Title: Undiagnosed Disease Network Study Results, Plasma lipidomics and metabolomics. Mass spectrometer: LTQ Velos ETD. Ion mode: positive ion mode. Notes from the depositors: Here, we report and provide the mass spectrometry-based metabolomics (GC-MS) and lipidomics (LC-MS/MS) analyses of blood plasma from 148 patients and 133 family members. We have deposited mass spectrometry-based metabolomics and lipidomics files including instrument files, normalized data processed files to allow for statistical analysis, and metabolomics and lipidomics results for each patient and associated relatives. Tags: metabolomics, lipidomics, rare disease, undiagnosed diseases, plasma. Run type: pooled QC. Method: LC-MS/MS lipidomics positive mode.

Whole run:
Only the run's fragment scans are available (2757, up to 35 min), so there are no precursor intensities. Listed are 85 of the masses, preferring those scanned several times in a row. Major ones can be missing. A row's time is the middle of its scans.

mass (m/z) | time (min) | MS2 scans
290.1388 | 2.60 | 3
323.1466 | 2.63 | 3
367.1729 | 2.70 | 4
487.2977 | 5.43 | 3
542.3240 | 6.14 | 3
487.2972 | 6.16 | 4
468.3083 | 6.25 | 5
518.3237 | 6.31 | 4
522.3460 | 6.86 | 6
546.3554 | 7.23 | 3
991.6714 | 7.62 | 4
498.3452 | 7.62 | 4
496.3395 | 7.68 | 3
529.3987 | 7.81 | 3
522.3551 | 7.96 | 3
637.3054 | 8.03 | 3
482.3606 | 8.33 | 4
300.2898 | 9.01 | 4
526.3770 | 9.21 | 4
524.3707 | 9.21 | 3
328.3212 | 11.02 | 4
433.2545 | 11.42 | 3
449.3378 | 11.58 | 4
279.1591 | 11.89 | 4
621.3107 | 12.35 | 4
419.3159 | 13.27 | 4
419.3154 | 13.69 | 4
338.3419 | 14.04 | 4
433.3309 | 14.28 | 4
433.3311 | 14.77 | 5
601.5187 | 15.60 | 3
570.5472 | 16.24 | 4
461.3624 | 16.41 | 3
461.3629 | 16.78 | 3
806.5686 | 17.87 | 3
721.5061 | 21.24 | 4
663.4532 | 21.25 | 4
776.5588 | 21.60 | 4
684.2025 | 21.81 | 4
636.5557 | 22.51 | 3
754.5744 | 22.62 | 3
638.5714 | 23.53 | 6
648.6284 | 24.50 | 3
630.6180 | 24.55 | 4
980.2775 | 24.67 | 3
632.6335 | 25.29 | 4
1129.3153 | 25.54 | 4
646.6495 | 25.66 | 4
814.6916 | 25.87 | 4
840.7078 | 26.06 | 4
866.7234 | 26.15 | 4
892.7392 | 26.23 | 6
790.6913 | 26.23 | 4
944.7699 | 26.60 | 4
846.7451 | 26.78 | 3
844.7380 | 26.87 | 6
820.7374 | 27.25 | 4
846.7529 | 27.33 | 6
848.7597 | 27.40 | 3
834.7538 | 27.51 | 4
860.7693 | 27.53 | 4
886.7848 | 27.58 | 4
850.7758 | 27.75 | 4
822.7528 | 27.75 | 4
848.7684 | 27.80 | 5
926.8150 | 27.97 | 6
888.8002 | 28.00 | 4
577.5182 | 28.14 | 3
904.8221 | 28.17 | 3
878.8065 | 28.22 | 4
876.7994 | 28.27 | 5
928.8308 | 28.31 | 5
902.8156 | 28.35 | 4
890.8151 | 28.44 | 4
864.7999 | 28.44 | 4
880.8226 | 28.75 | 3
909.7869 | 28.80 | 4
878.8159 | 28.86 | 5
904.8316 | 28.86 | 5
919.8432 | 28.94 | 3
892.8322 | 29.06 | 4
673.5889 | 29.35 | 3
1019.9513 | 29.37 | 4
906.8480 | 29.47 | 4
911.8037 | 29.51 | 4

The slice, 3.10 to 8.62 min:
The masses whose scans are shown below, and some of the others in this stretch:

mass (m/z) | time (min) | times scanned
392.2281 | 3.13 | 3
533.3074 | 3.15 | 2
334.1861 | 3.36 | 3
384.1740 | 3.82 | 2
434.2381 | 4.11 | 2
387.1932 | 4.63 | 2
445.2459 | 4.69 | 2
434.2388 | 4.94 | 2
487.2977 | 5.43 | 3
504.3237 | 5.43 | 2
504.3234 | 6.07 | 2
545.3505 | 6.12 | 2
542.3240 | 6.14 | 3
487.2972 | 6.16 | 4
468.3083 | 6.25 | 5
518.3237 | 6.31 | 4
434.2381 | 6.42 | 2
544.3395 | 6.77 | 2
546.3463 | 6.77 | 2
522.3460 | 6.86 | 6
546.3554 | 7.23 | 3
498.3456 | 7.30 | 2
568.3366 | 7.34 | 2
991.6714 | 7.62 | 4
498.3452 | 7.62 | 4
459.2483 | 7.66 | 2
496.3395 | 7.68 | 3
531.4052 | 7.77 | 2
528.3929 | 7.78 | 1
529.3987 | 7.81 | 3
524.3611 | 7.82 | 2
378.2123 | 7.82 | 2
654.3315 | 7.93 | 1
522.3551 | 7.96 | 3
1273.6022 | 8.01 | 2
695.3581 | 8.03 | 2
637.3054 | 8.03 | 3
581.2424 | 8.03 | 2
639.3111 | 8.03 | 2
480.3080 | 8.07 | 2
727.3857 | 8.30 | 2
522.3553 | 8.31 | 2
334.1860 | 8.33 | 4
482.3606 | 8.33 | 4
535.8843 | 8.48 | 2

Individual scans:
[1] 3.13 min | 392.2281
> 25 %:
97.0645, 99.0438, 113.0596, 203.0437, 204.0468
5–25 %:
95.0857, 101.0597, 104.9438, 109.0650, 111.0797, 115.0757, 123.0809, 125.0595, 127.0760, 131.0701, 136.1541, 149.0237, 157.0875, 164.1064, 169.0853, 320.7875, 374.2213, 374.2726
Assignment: By mass alone: 131.0701 C6H11O3+, 127.0760 C7H11O2+, 125.0595 C7H9O2+, 123.0809 C8H11O+, 115.0757 C6H11O2+, 113.0596 C6H9O2+, 109.0650 C7H9O+, 101.0597 C5H9O2+, 99.0438 C5H7O2+, 97.0645 C6H9O+, 95.0857 C7H11+.

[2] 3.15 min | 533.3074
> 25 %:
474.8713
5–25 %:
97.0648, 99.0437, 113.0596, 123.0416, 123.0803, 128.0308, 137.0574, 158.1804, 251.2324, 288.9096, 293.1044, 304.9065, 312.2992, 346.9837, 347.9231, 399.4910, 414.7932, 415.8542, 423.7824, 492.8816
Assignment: Tentative composition C28H46NaO8+. A better scan would help confirm this. Much of the strong signal is not assigned to this ion.

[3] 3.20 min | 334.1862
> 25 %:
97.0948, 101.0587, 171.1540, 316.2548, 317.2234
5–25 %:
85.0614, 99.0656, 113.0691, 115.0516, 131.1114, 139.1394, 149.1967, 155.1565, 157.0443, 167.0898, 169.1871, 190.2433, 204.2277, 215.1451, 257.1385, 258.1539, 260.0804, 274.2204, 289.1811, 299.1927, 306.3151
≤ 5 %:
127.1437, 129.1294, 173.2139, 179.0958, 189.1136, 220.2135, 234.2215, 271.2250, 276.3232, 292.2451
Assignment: The ion is C15H28NO7+. A better scan would help confirm this. Much of the strong signal is not assigned to this ion.

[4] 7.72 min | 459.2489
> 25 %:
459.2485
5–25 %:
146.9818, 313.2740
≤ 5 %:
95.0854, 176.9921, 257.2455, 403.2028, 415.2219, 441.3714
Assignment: Tentatively C=COP(=O)(O)OCC(O)COC(=O)CCCCCCCCCCCCCCC or a related isomer (C21H41O7P, [M+Na]+). Confidence 0.51. Class: Glycerophospholipids.
Peak formulas, by exact mass: 146.9818 C2H5NaO4P+; 313.2740 C19H37O3+; 415.2219 C19H37NaO6P+ (C2H4O lost); 459.2485 C21H41NaO7P+ precursor
Candidates for C21H41O7P [M+Na]+, with the chance of each: C=COP(=O)(O)OCC(O)COC(=O)CCCCCCCCCCCCCCC, p=0.25; CCCCCCCCCCCCCCCC(=O)OCC(O)COP1(=O)OCCO1 (in silico), p=0.10; other, p=0.65

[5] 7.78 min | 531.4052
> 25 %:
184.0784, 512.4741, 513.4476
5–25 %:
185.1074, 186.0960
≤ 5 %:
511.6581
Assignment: Tentative composition C33H55O5+. A better scan would help confirm this. Much of the strong signal is not assigned to this ion.

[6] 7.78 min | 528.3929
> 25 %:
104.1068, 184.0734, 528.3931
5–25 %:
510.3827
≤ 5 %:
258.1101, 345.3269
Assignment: Neutral losses: H2O to 510.3827. By mass alone: 104.1068 C5H14NO+. Commonly read as 104.1068 (choline), though other structures fit.

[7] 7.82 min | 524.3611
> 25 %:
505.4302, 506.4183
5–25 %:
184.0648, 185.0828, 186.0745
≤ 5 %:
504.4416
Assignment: The ion is C26H53NO7P+. The selected precursor is its M+2 isotope peak.

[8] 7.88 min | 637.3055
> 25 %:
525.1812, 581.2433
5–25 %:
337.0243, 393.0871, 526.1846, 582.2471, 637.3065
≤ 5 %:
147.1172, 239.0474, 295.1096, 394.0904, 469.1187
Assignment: Tentative composition C33H51O8P2+. Confidence 0.58.
Peak formulas, by exact mass: 337.0243 C11H15O8P2+; 393.0871 C15H23O8P2+; 469.1187 C21H27O8P2+; 525.1812 C25H35O8P2+; 581.2433 C29H43O8P2+ (C4H8 lost); 637.3065 C33H51O8P2+ precursor
Candidates for C33H50O8P2 [M+H]+, with the chance of each: CC(C)(C)c1ccc(OP2(=O)OCC3(CO2)COP(=O)(Oc2ccc(C(C)(C)C)cc2C(C)(C)C)OC3)c(C(C)(C)C)c1, p=0.47; other, p=0.53

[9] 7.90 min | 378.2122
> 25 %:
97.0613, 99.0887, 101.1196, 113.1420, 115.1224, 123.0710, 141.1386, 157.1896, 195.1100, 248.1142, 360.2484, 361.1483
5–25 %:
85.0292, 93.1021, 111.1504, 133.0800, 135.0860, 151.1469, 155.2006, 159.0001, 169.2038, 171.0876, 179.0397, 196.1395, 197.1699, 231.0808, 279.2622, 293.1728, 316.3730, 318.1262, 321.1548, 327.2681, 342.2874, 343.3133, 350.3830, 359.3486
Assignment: By mass alone: 171.0876 C6H11N4O2+, 141.1386 C8H17N2+, 115.1224 C6H15N2+.

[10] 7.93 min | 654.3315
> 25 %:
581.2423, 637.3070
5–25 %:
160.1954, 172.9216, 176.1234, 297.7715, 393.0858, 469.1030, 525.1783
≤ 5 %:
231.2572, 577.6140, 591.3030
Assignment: Tentative composition C33H54NO8P2+. Confidence 0.58.
Peak formulas, by exact mass: 393.0858 C15H23O8P2+; 525.1783 C25H35O8P2+; 581.2423 C29H43O8P2+ (C4H11N lost); 637.3070 C33H51O8P2+ (NH3 lost)
Candidates for C33H50O8P2 [M+NH4]+, with the chance of each: CC(C)(C)c1ccc(OP2(=O)OCC3(CO2)COP(=O)(Oc2ccc(C(C)(C)C)cc2C(C)(C)C)OC3)c(C(C)(C)C)c1, p=0.33; other, p=0.67

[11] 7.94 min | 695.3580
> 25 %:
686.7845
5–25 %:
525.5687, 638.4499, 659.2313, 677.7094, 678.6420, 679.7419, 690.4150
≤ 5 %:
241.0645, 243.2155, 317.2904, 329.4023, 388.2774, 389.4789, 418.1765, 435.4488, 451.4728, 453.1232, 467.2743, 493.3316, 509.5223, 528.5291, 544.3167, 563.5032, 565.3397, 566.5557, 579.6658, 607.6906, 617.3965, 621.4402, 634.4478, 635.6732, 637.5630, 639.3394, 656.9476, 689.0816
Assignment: Tentative composition C35H57N2O8P2+. This ion alone may not settle the call. Much of the strong signal is not assigned to this ion.

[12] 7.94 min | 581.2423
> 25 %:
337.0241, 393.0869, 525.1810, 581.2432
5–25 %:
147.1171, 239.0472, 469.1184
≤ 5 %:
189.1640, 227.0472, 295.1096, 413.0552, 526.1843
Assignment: Neutral losses: C4H8 to 525.1810. By mass alone: 147.1171 C11H15+. Candidate ion formulas, none certain: C29H43O8P2+ 0.14.

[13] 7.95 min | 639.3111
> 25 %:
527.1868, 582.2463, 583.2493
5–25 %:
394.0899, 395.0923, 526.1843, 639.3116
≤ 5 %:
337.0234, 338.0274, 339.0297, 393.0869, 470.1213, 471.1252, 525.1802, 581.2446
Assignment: Neutral losses: C4H8 to 583.2493. Candidate ion formulas, none certain: C31H47N2O12+ 0.13.

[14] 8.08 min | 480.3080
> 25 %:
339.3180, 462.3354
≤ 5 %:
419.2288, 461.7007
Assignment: Tentative composition C23H47NO7P+. Much of the strong signal is not assigned to this ion.

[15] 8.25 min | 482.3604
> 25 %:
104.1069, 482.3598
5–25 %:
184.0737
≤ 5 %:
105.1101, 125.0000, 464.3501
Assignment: Likely the lipid LPC O-16:0 (C24H52NO6P, [M+H]+). Confidence 0.84.
Peak formulas, by exact mass: 104.1069 C5H14NO+; 184.0737 C5H15NO4P+; 482.3598 C24H53NO6P+ precursor

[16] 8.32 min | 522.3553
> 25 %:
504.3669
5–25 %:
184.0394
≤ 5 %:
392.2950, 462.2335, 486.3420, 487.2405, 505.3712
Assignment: The ion is C26H53NO7P+. A better scan would help confirm this. Much of the strong signal is not assigned to this ion.

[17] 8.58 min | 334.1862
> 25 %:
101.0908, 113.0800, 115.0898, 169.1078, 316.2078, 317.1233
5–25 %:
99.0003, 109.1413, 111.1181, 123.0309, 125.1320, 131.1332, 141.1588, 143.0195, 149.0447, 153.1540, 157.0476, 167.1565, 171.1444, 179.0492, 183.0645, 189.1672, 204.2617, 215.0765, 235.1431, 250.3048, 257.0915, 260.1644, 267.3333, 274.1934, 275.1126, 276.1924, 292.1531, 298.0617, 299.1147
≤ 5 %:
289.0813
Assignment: Neutral losses: C3H9N to 275.1126. By mass alone: 169.1078 C7H13N4O+, 149.0447 C5H9O5+, 125.1320 C9H17+.

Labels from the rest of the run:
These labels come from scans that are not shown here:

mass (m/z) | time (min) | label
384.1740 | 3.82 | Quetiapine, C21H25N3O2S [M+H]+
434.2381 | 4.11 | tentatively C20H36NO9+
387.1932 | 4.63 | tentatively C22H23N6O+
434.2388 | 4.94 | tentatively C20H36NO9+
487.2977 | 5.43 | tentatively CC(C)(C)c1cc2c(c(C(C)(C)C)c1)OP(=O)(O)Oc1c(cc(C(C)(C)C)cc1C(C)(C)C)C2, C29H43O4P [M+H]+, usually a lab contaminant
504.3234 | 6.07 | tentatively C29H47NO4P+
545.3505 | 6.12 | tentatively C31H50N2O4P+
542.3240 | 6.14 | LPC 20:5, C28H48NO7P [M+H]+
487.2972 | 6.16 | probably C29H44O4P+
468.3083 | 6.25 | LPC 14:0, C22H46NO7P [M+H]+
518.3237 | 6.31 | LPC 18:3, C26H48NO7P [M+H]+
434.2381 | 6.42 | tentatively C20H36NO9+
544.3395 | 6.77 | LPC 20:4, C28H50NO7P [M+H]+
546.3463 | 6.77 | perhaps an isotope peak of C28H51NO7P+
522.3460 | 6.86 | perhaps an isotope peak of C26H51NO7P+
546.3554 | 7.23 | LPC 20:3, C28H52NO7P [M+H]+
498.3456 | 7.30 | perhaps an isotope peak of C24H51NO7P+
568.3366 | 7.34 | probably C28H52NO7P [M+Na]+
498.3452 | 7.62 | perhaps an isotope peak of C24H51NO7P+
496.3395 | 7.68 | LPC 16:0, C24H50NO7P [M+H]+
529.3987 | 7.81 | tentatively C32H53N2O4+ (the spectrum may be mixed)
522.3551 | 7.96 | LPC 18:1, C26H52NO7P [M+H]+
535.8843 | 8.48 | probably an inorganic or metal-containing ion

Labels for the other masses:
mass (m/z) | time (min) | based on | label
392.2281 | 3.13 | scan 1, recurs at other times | not assigned (perhaps background, or a peak's tail)
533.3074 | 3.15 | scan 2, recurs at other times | tentatively C28H46NaO8+ (the spectrum may be mixed) (perhaps background, or a peak's tail)
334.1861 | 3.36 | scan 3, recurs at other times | probably C15H28NO7+ (the spectrum may be mixed) (perhaps background, or a peak's tail)
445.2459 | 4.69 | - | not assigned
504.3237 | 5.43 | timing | probably [M+NH4]+ of the molecule that gives 487.2977 (C29H43O4P), usually a lab contaminant
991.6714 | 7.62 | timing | probably [2M+H]+ of the molecule that gives 496.3395 (LPC 16:0)
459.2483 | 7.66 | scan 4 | tentatively C=COP(=O)(O)OCC(O)COC(=O)CCCCCCCCCCCCCCC or an isomer, C21H41O7P [M+Na]+
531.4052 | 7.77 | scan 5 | tentatively C33H55O5+ (the spectrum may be mixed)
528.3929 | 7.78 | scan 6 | not assigned
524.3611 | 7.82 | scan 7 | perhaps an isotope peak of C26H53NO7P+
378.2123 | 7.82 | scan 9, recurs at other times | not assigned (perhaps background, or a peak's tail)
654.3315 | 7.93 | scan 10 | tentatively C33H54NO8P2+
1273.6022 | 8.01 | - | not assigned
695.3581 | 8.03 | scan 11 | tentatively C35H57N2O8P2+ (the spectrum may be mixed)
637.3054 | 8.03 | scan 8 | tentatively C33H51O8P2+
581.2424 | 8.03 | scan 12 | not assigned
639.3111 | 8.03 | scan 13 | not assigned
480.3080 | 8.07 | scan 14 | tentatively C23H47NO7P+ (the spectrum may be mixed)
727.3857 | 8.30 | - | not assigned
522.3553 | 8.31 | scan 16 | probably C26H53NO7P+ (the spectrum may be mixed)
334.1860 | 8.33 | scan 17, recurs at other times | not assigned (perhaps background, or a peak's tail)
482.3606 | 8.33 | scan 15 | likely LPC O-16:0, C24H52NO6P [M+H]+

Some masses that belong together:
- At 5.43 min, 2 masses probably come from one molecule, tentatively CC(C)(C)c1cc2c(c(C(C)(C)C)c1)OP(=O)(O)Oc1c(cc(C(C)(C)C)cc1C(C)(C)C)C2 (C29H43O4P), usually a lab contaminant: 487.2977 [M+H]+ and 504.3237 [M+NH4]+.
- At 7.68 min, 2 masses probably come from one molecule, LPC 16:0 (C24H50NO7P): 496.3395 [M+H]+ and 991.6714 [2M+H]+.